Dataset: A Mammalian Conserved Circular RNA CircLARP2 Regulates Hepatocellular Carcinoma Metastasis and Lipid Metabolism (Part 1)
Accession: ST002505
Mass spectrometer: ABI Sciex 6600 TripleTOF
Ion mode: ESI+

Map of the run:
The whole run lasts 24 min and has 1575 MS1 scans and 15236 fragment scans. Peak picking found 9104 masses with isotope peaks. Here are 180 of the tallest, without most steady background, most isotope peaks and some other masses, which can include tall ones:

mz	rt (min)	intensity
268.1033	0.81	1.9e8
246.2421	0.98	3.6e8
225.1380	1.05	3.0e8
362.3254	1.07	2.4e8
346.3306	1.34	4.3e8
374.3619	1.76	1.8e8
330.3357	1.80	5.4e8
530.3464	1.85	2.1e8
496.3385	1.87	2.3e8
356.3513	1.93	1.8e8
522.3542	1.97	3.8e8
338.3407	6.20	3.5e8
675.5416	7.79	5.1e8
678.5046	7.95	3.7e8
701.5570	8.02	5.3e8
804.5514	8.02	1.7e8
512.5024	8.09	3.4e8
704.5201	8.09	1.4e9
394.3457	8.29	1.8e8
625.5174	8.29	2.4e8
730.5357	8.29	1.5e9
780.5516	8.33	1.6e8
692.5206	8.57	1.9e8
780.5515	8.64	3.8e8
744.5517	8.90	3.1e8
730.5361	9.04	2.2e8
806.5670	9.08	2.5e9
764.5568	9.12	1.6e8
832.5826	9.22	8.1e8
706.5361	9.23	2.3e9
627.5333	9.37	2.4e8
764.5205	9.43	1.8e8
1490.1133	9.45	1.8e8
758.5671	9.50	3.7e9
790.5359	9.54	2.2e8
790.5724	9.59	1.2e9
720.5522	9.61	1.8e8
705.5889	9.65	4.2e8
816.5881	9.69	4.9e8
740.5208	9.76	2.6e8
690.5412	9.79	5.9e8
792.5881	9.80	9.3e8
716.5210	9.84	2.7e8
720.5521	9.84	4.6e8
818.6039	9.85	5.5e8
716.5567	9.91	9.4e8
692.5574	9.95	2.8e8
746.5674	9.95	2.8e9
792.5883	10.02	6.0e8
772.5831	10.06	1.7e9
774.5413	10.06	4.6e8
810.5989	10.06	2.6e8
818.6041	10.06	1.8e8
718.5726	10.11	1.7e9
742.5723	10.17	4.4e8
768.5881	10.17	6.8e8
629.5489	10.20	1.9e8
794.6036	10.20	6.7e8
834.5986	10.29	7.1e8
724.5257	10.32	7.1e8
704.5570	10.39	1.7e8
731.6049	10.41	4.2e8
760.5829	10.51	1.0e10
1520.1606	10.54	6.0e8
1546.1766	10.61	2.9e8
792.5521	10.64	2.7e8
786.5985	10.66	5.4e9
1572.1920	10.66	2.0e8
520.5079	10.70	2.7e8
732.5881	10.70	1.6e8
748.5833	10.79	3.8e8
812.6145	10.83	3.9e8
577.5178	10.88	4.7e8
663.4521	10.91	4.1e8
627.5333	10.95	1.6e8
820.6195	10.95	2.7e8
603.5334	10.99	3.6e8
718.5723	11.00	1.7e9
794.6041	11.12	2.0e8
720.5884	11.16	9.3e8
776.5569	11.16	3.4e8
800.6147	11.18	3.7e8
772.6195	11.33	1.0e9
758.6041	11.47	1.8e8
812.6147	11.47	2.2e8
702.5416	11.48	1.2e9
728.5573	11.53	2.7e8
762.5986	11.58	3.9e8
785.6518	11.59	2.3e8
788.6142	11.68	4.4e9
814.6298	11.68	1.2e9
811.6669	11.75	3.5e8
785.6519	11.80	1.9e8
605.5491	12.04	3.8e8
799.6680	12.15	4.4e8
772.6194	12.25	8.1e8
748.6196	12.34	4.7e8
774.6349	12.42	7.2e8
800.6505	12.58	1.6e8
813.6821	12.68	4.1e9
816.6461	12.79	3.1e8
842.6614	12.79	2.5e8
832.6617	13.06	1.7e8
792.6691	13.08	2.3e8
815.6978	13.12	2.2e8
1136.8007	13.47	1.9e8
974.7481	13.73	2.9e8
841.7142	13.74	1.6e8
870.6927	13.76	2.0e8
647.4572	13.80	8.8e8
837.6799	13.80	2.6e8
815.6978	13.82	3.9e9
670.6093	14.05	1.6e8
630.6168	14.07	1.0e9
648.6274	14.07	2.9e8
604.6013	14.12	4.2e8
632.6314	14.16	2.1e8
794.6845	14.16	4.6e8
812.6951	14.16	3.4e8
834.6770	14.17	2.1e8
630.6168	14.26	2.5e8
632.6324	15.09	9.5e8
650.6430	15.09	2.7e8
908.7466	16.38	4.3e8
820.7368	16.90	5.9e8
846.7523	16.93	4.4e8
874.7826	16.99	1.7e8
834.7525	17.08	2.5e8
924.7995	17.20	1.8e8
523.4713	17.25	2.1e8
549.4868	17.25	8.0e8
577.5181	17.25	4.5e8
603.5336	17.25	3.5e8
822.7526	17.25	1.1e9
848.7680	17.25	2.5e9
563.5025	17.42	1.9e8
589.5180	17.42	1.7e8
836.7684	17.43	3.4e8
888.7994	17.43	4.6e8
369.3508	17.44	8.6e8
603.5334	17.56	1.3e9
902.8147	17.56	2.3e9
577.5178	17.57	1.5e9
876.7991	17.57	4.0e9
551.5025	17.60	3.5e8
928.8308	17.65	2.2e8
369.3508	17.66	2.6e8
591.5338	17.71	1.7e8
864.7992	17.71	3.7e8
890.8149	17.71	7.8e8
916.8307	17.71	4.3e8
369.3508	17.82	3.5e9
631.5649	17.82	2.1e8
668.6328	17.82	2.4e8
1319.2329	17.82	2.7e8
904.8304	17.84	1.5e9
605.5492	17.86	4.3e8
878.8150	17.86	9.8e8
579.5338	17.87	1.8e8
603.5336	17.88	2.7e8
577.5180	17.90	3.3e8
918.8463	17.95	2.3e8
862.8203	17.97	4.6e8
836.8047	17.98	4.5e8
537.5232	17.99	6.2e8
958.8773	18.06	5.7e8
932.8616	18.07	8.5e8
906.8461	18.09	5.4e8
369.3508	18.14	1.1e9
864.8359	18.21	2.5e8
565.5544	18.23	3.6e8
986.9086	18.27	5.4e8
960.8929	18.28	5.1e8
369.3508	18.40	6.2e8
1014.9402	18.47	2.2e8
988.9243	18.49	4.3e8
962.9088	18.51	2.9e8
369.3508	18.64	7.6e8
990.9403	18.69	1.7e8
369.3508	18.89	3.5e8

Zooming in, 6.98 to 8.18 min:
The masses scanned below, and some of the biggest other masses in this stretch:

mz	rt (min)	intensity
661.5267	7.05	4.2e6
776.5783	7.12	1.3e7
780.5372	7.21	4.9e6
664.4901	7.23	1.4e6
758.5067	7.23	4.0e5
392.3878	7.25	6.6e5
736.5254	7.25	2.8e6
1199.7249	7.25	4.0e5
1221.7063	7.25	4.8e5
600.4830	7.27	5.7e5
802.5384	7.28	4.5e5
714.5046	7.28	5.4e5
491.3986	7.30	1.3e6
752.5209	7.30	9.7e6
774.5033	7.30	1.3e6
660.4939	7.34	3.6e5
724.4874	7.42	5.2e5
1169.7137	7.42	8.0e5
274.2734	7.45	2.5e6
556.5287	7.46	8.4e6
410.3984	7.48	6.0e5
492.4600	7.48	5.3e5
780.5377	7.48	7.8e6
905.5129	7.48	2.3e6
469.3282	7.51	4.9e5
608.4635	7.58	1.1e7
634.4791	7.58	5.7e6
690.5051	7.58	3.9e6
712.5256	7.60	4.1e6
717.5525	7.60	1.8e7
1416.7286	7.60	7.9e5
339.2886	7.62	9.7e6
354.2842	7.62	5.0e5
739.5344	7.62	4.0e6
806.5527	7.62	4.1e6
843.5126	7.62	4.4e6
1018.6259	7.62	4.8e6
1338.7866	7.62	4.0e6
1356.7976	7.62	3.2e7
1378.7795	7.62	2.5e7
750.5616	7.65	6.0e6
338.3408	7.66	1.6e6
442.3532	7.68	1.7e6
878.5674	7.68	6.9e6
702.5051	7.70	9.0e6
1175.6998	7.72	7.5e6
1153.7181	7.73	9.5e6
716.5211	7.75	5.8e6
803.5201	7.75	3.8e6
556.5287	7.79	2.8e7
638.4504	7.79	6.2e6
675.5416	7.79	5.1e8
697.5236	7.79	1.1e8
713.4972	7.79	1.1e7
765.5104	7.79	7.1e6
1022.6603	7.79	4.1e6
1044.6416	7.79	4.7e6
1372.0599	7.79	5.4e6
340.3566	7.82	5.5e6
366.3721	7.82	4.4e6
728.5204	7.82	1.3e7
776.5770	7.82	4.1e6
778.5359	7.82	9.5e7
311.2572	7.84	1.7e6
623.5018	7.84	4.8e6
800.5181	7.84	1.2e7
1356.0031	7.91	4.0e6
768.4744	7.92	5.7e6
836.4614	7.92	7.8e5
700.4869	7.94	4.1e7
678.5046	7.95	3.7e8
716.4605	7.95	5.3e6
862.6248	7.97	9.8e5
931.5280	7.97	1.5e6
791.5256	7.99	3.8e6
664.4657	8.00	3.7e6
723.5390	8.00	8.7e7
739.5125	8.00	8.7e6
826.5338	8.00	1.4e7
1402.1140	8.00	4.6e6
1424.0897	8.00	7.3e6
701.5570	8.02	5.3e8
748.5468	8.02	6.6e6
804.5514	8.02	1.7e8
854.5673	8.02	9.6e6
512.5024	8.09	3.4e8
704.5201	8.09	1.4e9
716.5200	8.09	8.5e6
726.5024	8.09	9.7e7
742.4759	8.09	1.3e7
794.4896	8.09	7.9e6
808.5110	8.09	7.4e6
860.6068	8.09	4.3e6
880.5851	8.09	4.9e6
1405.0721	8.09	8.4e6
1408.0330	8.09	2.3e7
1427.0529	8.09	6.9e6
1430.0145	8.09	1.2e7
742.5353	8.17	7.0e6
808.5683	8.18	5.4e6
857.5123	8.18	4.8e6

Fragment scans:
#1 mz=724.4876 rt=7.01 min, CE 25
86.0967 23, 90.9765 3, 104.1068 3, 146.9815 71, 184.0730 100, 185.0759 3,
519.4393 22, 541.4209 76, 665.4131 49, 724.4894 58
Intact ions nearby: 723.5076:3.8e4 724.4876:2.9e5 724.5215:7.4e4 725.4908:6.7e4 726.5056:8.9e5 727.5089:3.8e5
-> The ion is C38H72NNaO8P+. Confidence 0.98.
Assigned peaks: 724.4894 = C38H72NNaO8P+ (precursor); 519.4393 = C31H60NaO4+; 146.9815 = C2H5NaO4P+; 86.0967 = C5H12N+

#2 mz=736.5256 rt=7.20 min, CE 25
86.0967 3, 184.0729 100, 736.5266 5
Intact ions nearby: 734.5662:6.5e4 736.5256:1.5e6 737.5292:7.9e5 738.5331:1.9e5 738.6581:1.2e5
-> Likely the lipid PC O-34:6 (C42H74NO7P, [M+H]+). This ion alone may not settle the call. Confidence 0.86.
Assigned peaks: 736.5266 = C42H75NO7P+ (precursor); 184.0729 = C5H15NO4P+

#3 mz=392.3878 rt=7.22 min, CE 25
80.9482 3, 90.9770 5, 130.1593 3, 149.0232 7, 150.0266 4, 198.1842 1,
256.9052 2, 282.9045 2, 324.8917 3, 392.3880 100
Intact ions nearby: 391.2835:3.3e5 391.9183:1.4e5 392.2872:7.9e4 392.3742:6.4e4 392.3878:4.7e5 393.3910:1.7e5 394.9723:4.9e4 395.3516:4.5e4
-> C26H50NO+; most likely C26H49NO as [M+H]+. No structure assigned.

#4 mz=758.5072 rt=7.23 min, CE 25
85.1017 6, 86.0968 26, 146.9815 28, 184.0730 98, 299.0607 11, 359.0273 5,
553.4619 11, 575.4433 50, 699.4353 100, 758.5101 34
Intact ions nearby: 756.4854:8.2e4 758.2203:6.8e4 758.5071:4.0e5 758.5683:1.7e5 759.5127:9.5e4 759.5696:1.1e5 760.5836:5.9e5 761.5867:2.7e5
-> Elutes with scan 2, and the two masses fit one molecule, C42H74NO7P, as [M+H]+ there and [M+Na]+ here. So this ion is probably C42H74NNaO7P+.
Assigned peaks: 758.5101 = C42H74NNaO7P+ (precursor); 699.4353 = C39H65NaO7P+ (C3H9N lost); 553.4619 = C37H61O3+; 146.9815 = C2H5NaO4P+; 86.0968 = C5H12N+; 85.1017 = C6H13+

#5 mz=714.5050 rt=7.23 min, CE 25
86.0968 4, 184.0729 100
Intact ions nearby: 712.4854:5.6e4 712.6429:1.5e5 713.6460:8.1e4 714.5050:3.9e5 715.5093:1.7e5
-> C39H73NO8P+; most likely C39H72NO8P as [M+H]+. No structure assigned. Confidence 0.88.
Assigned peaks: 184.0729 = C5H15NO4P+; 86.0968 = C5H12N+

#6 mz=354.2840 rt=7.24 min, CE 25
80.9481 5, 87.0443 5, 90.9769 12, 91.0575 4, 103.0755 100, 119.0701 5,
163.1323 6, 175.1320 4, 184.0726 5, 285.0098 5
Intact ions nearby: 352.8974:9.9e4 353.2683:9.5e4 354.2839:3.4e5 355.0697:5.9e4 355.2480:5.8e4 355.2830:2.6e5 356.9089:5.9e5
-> Best ion formula, uncertain: C17H40NO6+. Confidence 0.67.
Chance of each structure for C17H36O6 [M+NH4]+: CCCCOCCOCCOCOCCOCCOCCCC (0.33); something else (0.67)
Assigned peaks: 163.1323 = C8H19O3+ (C9H21NO3 lost); 119.0701 = C5H11O3+; 103.0755 = C5H11O2+; 87.0443 = C4H7O2+

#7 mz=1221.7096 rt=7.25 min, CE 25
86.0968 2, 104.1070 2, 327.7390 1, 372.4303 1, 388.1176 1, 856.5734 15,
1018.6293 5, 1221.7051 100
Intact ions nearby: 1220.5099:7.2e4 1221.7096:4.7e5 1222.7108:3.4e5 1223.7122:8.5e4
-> Best ion formula, uncertain: C58H106N2NaO23+. This ion alone may not settle the call.

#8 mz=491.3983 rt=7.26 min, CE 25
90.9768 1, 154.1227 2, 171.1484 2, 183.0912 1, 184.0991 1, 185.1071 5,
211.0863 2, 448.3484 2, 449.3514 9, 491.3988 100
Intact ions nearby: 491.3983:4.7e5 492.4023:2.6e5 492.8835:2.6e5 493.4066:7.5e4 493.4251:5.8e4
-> C33H51N2O+; most likely C33H50N2O as [M+H]+. No structure assigned. Confidence 0.82.
Chance of each structure for C33H50N2O [M+H]+: CCCCCCCCC=CCCCCCCCC(=O)Nc1ccc(N(c2ccccc2)C(C)C)cc1 (in silico) (0.13); something else (0.87)
Assigned peaks: 491.3988 = C33H51N2O+ (precursor); 211.0863 = C13H11N2O+; 185.1071 = C12H13N2+; 184.0991 = C12H12N2+•; 183.0912 = C12H11N2+; 171.1484 = C9H19N2O+; 154.1227 = C9H16NO+

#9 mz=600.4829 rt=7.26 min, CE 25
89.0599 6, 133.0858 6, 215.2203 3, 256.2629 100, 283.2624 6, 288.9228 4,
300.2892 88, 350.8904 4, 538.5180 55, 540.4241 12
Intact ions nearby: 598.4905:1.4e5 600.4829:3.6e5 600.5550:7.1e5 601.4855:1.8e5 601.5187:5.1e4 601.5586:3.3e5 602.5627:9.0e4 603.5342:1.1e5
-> By mass alone: 133.0858 C6H13O3+, 89.0599 C4H9O2+. Formula: undetermined. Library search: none. The spectrum may be mixed.

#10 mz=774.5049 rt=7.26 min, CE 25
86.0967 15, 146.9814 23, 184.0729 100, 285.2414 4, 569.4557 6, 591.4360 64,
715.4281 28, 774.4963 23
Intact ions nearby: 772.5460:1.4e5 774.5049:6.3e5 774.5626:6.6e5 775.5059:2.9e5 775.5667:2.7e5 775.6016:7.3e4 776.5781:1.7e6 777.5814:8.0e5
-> The ion is C42H74NNaO8P+. Confidence 0.96.
Assigned peaks: 774.4963 = C42H74NNaO8P+ (precursor); 591.4360 = C30H65NaO7P+ (C12H9NO lost); 146.9814 = C2H5NaO4P+; 86.0967 = C5H12N+

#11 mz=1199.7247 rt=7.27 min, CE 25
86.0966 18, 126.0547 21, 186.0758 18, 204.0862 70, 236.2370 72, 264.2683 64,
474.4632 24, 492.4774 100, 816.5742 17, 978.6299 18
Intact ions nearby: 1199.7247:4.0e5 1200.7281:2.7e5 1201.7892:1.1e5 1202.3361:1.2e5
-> C58H107N2O23+; most likely C58H106N2O23 as [M+H]+. No structure assigned. Confidence 0.92.
Chance of each structure for C58H106N2O23 [M+H]+: Gb4Cer d18:1/14:0, CCCCCCCCCCCCCC=CC(O)C(COC1OC(CO)C(OC2OC(CO)C(OC3OC(CO)C(O)C(OC4OC(CO)C(O)C(O)C4NC(C)=O)C3O)C(O)C2O)C(O)C1O)NC(=O)CCCCCCCCCCCCC (0.06); CCCCCCCCCCCC=CC(O)C(COC1OC(CO)C(OC2OC(CO)C(OC3OC(CO)C(O)C(OC4OC(CO)C(O)C(O)C4NC(C)=O)C3O)C(O)C2O)C(O)C1O)NC(=O)CCCCCCCCCCCCCCC (in silico) (0.04); something else (0.90)
Assigned peaks: 492.4774 = C32H62NO2+; 264.2683 = C18H34N+; 236.2370 = C16H30N+; 204.0862 = C8H14NO5+; 186.0758 = C8H12NO4+; 126.0547 = C6H8NO2+; 86.0966 = C5H12N+

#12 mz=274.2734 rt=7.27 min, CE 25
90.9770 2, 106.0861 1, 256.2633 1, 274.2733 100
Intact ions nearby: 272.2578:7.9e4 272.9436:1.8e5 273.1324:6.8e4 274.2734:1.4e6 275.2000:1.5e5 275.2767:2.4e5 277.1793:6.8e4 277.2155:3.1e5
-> The ion is C16H36NO2+. Confidence 0.95.
Chance of each structure: Palmitic acid, CCCCCCCCCCCCCCCC(=O)O as [M+NH4]+ (0.10); Lauryldiethanolamine, CCCCCCCCCCCCN(CCO)CCO as [M+H]+ (0.06); something else (0.84)
Assigned peaks: 274.2733 = C16H36NO2+ (precursor); 256.2633 = C16H34NO+ (H2O lost); 106.0861 = C4H12NO2+ (C12H24 lost)

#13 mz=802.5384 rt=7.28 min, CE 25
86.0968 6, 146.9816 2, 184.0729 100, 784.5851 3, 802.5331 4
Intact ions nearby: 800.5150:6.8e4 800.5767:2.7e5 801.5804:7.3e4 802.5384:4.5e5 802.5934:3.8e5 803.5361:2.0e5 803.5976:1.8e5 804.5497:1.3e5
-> Likely the lipid PC 38:8 (C46H76NO8P, [M+H]+). This scan alone may not settle the call. Confidence 0.80.
Assigned peaks: 802.5331 = C46H77NO8P+ (precursor); 184.0729 = C5H15NO4P+; 86.0968 = C5H12N+

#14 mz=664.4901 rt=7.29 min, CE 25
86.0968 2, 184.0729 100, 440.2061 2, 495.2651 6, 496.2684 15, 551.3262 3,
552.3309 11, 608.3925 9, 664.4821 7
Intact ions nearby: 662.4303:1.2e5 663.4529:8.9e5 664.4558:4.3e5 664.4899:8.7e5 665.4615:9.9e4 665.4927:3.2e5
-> Fragments are those of a phosphatidylcholine. Mass fits PC 27:0, C35H70NO8P, as [M+H]+. Sum composition; the individual chains are not resolved.
Assigned peaks: 184.0729 = C5H15NO4P+

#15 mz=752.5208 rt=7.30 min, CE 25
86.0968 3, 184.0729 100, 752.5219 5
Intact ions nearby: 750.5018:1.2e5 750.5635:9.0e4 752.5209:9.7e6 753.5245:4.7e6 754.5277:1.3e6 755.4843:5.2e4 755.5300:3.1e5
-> Lipid PC 34:5 (C42H74NO8P, [M+H]+); chains and positions are not fixed. Confidence 0.99.
Assigned peaks: 752.5219 = C42H75NO8P+ (precursor); 184.0729 = C5H15NO4P+

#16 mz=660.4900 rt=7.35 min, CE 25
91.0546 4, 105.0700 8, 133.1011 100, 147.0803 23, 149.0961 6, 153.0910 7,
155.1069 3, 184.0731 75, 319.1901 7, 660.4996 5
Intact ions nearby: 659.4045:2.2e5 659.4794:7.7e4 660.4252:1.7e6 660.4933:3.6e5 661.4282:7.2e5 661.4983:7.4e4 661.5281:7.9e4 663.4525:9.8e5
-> By mass alone: 149.0961 C10H13O+, 133.1011 C10H13+, 105.0700 C8H9+. Formula: undetermined. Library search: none. The spectrum may be mixed.

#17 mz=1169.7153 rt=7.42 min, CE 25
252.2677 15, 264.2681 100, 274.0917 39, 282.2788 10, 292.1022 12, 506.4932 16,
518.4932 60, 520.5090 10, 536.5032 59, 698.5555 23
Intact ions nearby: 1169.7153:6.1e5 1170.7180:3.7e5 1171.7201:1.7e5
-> Tentatively GM3 t18:0/16:1, CCCCCCC=CCCCCCCCC(=O)NC(COC1OC(CO)C(OC2OC(CO)C(O)C(OC3(C(=O)O)CC(O)C(NC(C)=O)C(C(O)C(O)CO)O3)C2O)C(O)C1O)C(O)C(O)CCCCCCCCCCCCCC or a related isomer (C57H104N2O22, [M+H]+). Confidence 0.52.
Chance of each structure for C57H104N2O22 [M+H]+: GM3 t18:0/16:1, CCCCCCC=CCCCCCCCC(=O)NC(COC1OC(CO)C(OC2OC(CO)C(O)C(OC3(C(=O)O)CC(O)C(NC(C)=O)C(C(O)C(O)CO)O3)C2O)C(O)C1O)C(O)C(O)CCCCCCCCCCCCCC (0.11); something else (0.89)
Assigned peaks: 698.5555 = C40H76NO8+; 518.4932 = C34H64NO2+; 506.4932 = C33H64NO2+; 292.1022 = C11H18NO8+; 282.2788 = C18H36NO+; 274.0917 = C11H16NO7+; 264.2681 = C18H34N+

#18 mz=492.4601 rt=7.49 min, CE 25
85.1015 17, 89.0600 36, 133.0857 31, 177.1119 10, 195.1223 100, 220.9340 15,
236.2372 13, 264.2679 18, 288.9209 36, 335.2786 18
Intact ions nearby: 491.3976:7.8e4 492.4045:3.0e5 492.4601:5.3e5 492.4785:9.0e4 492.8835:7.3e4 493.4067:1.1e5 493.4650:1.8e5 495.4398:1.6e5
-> By mass alone: 133.0857 C6H13O3+, 89.0600 C4H9O2+, 85.1015 C6H13+. Often a marker: 133.0857 (polyethylene glycol unit), 89.0600 (polyethylene glycol unit); isomers are possible. Formula: undetermined. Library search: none.

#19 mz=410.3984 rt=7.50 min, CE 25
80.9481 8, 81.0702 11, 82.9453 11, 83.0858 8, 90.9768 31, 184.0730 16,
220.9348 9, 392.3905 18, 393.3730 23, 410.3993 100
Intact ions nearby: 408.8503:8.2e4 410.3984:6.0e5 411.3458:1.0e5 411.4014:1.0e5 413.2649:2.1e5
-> Mass differences fit NH3 to 393.3730. By mass alone: 83.0858 C6H11+, 81.0702 C6H9+. Formula: undetermined. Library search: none.

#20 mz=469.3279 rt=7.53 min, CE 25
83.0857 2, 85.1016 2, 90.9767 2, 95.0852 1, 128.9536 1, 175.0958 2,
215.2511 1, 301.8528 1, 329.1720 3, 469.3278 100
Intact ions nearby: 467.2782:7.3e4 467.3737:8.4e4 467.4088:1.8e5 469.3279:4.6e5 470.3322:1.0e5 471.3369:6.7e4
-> Best ion formula, uncertain: C28H46NaO4+. This scan alone may not settle the call. Confidence 0.69.
Assigned peaks: 469.3278 = C28H46NaO4+ (precursor); 329.1720 = C18H26NaO4+ (C10H20 lost); 175.0958 = C8H15O4+; 95.0852 = C7H11+; 85.1016 = C6H13+; 83.0857 = C6H11+

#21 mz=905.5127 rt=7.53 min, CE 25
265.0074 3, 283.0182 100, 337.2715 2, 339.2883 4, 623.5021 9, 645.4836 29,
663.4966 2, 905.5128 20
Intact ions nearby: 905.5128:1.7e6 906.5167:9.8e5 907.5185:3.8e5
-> The ion is C47H79NaO13P+.

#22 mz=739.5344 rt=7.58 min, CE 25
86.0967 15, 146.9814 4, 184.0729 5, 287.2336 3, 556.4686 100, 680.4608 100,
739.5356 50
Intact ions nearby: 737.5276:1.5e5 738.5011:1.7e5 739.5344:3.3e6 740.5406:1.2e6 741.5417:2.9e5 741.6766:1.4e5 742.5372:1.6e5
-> The ion is C39H77N2NaO7P+.

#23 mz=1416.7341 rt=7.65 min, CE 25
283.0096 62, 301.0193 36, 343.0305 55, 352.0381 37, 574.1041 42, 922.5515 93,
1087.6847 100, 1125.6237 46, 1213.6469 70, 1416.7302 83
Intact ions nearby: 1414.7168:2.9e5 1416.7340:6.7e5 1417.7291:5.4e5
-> Formula: undetermined. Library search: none.

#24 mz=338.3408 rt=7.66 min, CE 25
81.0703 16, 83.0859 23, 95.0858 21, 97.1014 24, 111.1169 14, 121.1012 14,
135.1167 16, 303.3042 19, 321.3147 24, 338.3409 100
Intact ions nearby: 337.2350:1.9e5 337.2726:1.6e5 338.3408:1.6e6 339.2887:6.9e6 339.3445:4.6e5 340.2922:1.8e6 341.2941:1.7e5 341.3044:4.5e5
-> C22H44NO+; most likely C22H43NO as [M+H]+. No structure assigned. Confidence 0.98.
Assigned peaks: 338.3409 = C22H44NO+ (precursor); 321.3147 = C22H41O+ (NH3 lost); 303.3042 = C22H39+ (H2O + NH3 lost); 135.1167 = C10H15+; 121.1012 = C9H13+; 111.1169 = C8H15+; 97.1014 = C7H13+; 95.0858 = C7H11+; 83.0859 = C6H11+; 81.0703 = C6H9+

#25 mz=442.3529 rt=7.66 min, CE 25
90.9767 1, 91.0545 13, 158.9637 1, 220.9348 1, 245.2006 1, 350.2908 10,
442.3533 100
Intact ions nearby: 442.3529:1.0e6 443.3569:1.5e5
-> By mass alone: 91.0545 C7H7+. Often a marker: 91.0545 (benzyl or tropylium); isomers are possible. Candidate ion formulas, none certain: C25H48NO5+ 0.27. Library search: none.

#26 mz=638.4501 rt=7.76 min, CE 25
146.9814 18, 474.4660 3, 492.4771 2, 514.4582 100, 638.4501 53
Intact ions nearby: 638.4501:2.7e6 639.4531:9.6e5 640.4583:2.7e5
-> Best ion formula, uncertain: C34H66NNaO6P+. This ion alone may not settle the call.

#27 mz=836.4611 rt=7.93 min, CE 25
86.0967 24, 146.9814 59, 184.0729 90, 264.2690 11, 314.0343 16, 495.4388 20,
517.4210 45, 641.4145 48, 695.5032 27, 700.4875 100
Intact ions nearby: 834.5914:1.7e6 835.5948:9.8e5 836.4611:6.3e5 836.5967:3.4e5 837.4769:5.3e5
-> By mass alone: 86.0967 C5H12N+. Formula: undetermined. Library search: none.

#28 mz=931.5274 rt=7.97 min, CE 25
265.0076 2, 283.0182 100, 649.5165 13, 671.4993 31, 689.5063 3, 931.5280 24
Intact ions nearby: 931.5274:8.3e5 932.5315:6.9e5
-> C49H81NaO13P+; most likely C49H81O13P as [M+Na]+. No structure assigned. Confidence 0.98.
Assigned peaks: 931.5280 = C49H81NaO13P+ (precursor); 671.4993 = C36H73NaO7P+; 283.0182 = C6H13NaO9P+

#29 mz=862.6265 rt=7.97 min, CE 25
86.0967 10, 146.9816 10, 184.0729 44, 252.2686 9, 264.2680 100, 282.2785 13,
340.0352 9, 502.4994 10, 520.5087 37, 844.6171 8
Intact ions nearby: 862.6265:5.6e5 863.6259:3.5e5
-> By mass alone: 86.0967 C5H12N+. Formula: undetermined. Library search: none.

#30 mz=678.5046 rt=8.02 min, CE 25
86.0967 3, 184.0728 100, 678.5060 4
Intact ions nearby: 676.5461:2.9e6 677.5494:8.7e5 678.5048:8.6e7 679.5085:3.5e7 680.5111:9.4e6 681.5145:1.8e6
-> C36H73NO8P+; most likely C36H72NO8P as [M+H]+. No structure assigned. Confidence 1.00.
Assigned peaks: 678.5060 = C36H73NO8P+ (precursor); 184.0728 = C5H15NO4P+

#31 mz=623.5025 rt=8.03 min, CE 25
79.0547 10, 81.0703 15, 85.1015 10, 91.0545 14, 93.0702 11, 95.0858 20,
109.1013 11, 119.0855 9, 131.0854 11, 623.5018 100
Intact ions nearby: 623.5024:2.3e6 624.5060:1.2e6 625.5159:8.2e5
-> The ion is C41H67O4+. Confidence 0.98. Likely class: Glycerolipids.
Assigned peaks: 623.5018 = C41H67O4+ (precursor); 131.0854 = C10H11+; 119.0855 = C9H11+; 109.1013 = C8H13+; 95.0858 = C7H11+; 93.0702 = C7H9+; 91.0545 = C7H7+; 85.1015 = C6H13+; 81.0703 = C6H9+; 79.0547 = C6H7+

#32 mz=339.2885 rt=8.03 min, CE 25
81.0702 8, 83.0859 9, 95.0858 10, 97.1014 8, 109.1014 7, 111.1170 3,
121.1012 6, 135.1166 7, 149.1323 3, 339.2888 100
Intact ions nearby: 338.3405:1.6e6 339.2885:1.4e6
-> The ion is C21H39O3+. Possibly formed in the source. Confidence 1.00.
Assigned peaks: 339.2888 = C21H39O3+ (precursor); 149.1323 = C11H17+ (C10H22O3 lost); 135.1166 = C10H15+; 121.1012 = C9H13+; 111.1170 = C8H15+; 109.1014 = C8H13+; 97.1014 = C7H13+; 95.0858 = C7H11+; 83.0859 = C6H11+; 81.0702 = C6H9+

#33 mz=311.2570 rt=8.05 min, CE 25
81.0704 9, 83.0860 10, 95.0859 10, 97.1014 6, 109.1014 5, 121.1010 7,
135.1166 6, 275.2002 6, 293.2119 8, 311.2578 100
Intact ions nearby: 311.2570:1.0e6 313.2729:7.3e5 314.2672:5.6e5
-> The ion is C19H35O3+. Confidence 1.00.
Assigned peaks: 311.2578 = C19H35O3+ (precursor); 135.1166 = C10H15+ (C9H20O3 lost); 121.1010 = C9H13+ (C10H22O3 lost); 109.1014 = C8H13+; 97.1014 = C7H13+; 95.0859 = C7H11+; 83.0860 = C6H11+; 81.0704 = C6H9+

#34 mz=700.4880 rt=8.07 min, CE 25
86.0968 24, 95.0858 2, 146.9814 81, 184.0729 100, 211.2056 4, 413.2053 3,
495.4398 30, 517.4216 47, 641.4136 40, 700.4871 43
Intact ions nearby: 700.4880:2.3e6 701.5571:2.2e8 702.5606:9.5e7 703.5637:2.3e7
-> Elutes with scan 30, and together they fit one molecule, C36H72NO8P, as [M+H]+ there and [M+Na]+ here. That would make the ion C36H72NNaO8P+.
Assigned peaks: 700.4871 = C36H72NNaO8P+ (precursor); 517.4216 = C31H58NaO4+ (C5H14NO4P lost); 146.9814 = C2H5NaO4P+; 86.0968 = C5H12N+

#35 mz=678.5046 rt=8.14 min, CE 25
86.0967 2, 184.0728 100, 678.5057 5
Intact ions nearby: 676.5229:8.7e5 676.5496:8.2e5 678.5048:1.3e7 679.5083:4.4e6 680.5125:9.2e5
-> C36H73NO8P+; most likely C36H72NO8P as [M+H]+. No structure assigned. Confidence 1.00.
Assigned peaks: 678.5057 = C36H73NO8P+ (precursor); 184.0728 = C5H15NO4P+

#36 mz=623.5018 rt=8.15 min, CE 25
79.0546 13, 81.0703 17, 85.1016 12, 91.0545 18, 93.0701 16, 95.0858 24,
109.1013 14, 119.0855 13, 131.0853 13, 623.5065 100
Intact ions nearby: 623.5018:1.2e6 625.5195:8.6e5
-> C41H67O4+; most likely C41H68O5 as [M+H-H2O]+. No structure assigned. Confidence 0.94.
Assigned peaks: 623.5065 = C41H67O4+ (precursor); 131.0853 = C10H11+; 119.0855 = C9H11+; 109.1013 = C8H13+; 95.0858 = C7H11+; 93.0701 = C7H9+; 91.0545 = C7H7+; 85.1016 = C6H13+; 81.0703 = C6H9+; 79.0546 = C6H7+

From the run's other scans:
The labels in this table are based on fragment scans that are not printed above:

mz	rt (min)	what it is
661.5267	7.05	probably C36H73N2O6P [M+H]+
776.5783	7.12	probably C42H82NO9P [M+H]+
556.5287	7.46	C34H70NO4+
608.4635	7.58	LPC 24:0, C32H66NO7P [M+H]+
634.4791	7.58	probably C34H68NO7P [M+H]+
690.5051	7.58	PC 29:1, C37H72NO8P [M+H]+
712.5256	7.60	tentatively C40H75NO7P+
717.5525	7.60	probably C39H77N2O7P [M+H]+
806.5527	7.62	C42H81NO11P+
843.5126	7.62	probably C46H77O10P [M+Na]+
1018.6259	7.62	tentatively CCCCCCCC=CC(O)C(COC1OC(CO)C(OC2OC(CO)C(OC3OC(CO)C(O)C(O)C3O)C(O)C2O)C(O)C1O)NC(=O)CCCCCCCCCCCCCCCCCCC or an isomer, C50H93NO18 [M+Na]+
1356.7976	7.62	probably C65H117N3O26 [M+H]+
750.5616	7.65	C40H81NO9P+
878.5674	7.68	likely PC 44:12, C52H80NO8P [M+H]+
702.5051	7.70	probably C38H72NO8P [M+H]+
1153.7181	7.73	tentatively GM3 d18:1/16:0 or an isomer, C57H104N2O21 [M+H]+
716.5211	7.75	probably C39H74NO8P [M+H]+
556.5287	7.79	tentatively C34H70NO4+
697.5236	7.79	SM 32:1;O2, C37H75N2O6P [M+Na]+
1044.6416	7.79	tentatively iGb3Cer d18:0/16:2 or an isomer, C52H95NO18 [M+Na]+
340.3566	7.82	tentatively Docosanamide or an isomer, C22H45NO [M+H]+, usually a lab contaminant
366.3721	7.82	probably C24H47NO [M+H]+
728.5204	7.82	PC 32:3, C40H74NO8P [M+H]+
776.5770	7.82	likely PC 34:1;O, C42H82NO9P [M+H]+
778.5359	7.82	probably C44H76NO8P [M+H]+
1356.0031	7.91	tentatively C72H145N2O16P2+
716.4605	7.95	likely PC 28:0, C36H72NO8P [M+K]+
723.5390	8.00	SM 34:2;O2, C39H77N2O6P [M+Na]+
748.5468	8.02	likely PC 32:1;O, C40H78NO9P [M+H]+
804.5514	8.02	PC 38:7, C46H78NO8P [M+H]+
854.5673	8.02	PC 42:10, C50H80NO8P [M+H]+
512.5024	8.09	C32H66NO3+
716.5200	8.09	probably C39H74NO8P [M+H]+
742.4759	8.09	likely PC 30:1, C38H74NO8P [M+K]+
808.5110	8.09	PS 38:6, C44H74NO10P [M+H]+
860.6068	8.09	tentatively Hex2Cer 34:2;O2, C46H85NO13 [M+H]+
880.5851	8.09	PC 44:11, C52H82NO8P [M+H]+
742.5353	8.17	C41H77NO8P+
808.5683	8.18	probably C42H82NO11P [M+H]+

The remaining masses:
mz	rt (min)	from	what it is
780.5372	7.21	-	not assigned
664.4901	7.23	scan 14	PC 27:0, C35H70NO8P [M+H]+
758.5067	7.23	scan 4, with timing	probably [M+Na]+ of the molecule that gives 736.5254 (likely PC O-34:6)
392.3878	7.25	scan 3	probably C26H49NO [M+H]+
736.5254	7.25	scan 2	likely PC O-34:6, C42H74NO7P [M+H]+
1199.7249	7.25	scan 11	probably C58H106N2O23 [M+H]+
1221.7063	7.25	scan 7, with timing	probably [M+Na]+ of the molecule that gives 1199.7249 (C58H106N2O23)
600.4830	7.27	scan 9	not assigned
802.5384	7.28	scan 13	likely PC 38:8, C46H76NO8P [M+H]+
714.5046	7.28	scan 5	probably C39H72NO8P [M+H]+
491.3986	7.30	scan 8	probably C33H50N2O [M+H]+
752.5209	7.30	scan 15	PC 34:5, C42H74NO8P [M+H]+
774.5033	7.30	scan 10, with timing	probably [M+Na]+ of the molecule that gives 752.5209 (PC 34:5)
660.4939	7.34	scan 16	not assigned
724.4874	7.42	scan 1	C38H72NNaO8P+
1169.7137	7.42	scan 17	tentatively GM3 t18:0/16:1 or an isomer, C57H104N2O22 [M+H]+
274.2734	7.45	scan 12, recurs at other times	C16H36NO2+ (perhaps background, or a peak's tail)
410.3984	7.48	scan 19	not assigned
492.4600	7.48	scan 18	not assigned
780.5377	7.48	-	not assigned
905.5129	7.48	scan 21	probably C47H79NaO13P+
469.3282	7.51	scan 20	tentatively C28H46NaO4+
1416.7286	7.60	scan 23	not assigned
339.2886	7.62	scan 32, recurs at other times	C21H39O3+ (perhaps background, or a peak's tail)
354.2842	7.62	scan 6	tentatively C17H40NO6+
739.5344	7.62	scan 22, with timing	probably [M+Na]+ of the molecule that gives 717.5525 (C39H77N2O7P)
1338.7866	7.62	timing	probably [M+H-H2O]+ of the molecule that gives 1356.7976 (C65H117N3O26)
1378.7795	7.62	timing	probably [M+Na]+ of the molecule that gives 1356.7976 (C65H117N3O26)
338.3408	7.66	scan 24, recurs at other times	probably C22H43NO [M+H]+ (perhaps background, or a peak's tail)
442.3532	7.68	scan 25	not assigned
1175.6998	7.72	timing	probably [M+Na]+ of the molecule that gives 1153.7181 (tentatively GM3 d18:1/16:0 or an isomer)
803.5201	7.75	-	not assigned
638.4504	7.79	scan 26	tentatively C34H66NNaO6P+
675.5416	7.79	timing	probably [M+H]+ of the molecule that gives 697.5236 (SM 32:1;O2)
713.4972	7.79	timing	probably [M+K]+ of the molecule that gives 697.5236 (SM 32:1;O2)
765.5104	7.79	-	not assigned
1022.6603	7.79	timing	probably [M+H]+ of the molecule that gives 1044.6416 (tentatively iGb3Cer d18:0/16:2 or an isomer)
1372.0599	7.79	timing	probably [2M+Na]+ of the molecule that gives 697.5236 (SM 32:1;O2)
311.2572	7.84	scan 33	C19H35O3+
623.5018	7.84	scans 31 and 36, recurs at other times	probably C41H68O5 [M+H-H2O]+ (perhaps background, or a peak's tail)
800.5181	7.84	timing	probably [M+Na]+ of the molecule that gives 778.5359 (C44H76NO8P)
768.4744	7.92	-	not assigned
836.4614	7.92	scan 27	not assigned
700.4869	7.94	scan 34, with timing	probably [M+Na]+ of the molecule that gives 716.4605 (likely PC 28:0)
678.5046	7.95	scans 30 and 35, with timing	probably [M+H]+ of the molecule that gives 716.4605 (likely PC 28:0)
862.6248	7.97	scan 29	not assigned
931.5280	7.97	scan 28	probably C49H81O13P [M+Na]+
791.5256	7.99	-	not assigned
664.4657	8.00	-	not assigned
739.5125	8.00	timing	probably [M+K]+ of the molecule that gives 723.5390 (SM 34:2;O2)
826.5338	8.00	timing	probably [M+Na]+ of the molecule that gives 804.5514 (PC 38:7)
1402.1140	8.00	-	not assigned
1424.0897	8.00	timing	probably [2M+Na]+ of the molecule that gives 723.5390 (SM 34:2;O2)
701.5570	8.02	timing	probably [M+H]+ of the molecule that gives 723.5390 (SM 34:2;O2)
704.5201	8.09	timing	probably [M+H]+ of the molecule that gives 742.4759 (likely PC 30:1)
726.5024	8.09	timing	probably [M+Na]+ of the molecule that gives 742.4759 (likely PC 30:1)
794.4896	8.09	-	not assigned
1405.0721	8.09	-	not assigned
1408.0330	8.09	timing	probably [2M+H]+ of the molecule that gives 742.4759 (likely PC 30:1)
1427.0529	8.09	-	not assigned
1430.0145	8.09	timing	probably [2M+Na]+ of the molecule that gives 742.4759 (likely PC 30:1)
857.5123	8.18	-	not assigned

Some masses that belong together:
- At 7.25 min, 2 masses probably come from one molecule, likely PC O-34:6 (C42H74NO7P): 736.5254 [M+H]+ and 758.5067 [M+Na]+.
- At 7.25 min, 2 masses probably come from one molecule, C58H106N2O23: 1199.7249 [M+H]+ and 1221.7063 [M+Na]+.
- At 7.30 min, 2 masses probably come from one molecule, PC 34:5 (C42H74NO8P): 752.5209 [M+H]+ and 774.5033 [M+Na]+.
- At 7.60 min, 2 masses probably come from one molecule, C39H77N2O7P: 717.5525 [M+H]+ and 739.5344 [M+Na]+.
- At 7.62 min, 3 masses probably come from one molecule, C65H117N3O26: 1356.7976 [M+H]+, 1378.7795 [M+Na]+ and 1338.7866 [M+H-H2O]+.
- At 7.73 min, 2 masses probably come from one molecule, tentatively GM3 d18:1/16:0 or an isomer (C57H104N2O21): 1153.7181 [M+H]+ and 1175.6998 [M+Na]+.
- At 7.79 min, 4 masses probably come from one molecule, SM 32:1;O2 (C37H75N2O6P): 697.5236 [M+Na]+, 675.5416 [M+H]+, 713.4972 [M+K]+ and 1372.0599 [2M+Na]+.
- At 7.79 min, 2 masses probably come from one molecule, tentatively iGb3Cer d18:0/16:2 or an isomer (C52H95NO18): 1044.6416 [M+Na]+ and 1022.6603 [M+H]+.
- At 7.82 min, 2 masses probably come from one molecule, C44H76NO8P: 778.5359 [M+H]+ and 800.5181 [M+Na]+.
- At 7.95 min, 3 masses probably come from one molecule, likely PC 28:0 (C36H72NO8P): 716.4605 [M+K]+, 678.5046 [M+H]+ and 700.4869 [M+Na]+.
- At 8.00 min, 4 masses probably come from one molecule, SM 34:2;O2 (C39H77N2O6P): 723.5390 [M+Na]+, 701.5570 [M+H]+, 739.5125 [M+K]+ and 1424.0897 [2M+Na]+.
- At 8.02 min, 2 masses probably come from one molecule, PC 38:7 (C46H78NO8P): 804.5514 [M+H]+ and 826.5338 [M+Na]+.
- At 8.09 min, 5 masses probably come from one molecule, likely PC 30:1 (C38H74NO8P): 742.4759 [M+K]+, 704.5201 [M+H]+, 726.5024 [M+Na]+, 1408.0330 [2M+H]+ and 1430.0145 [2M+Na]+.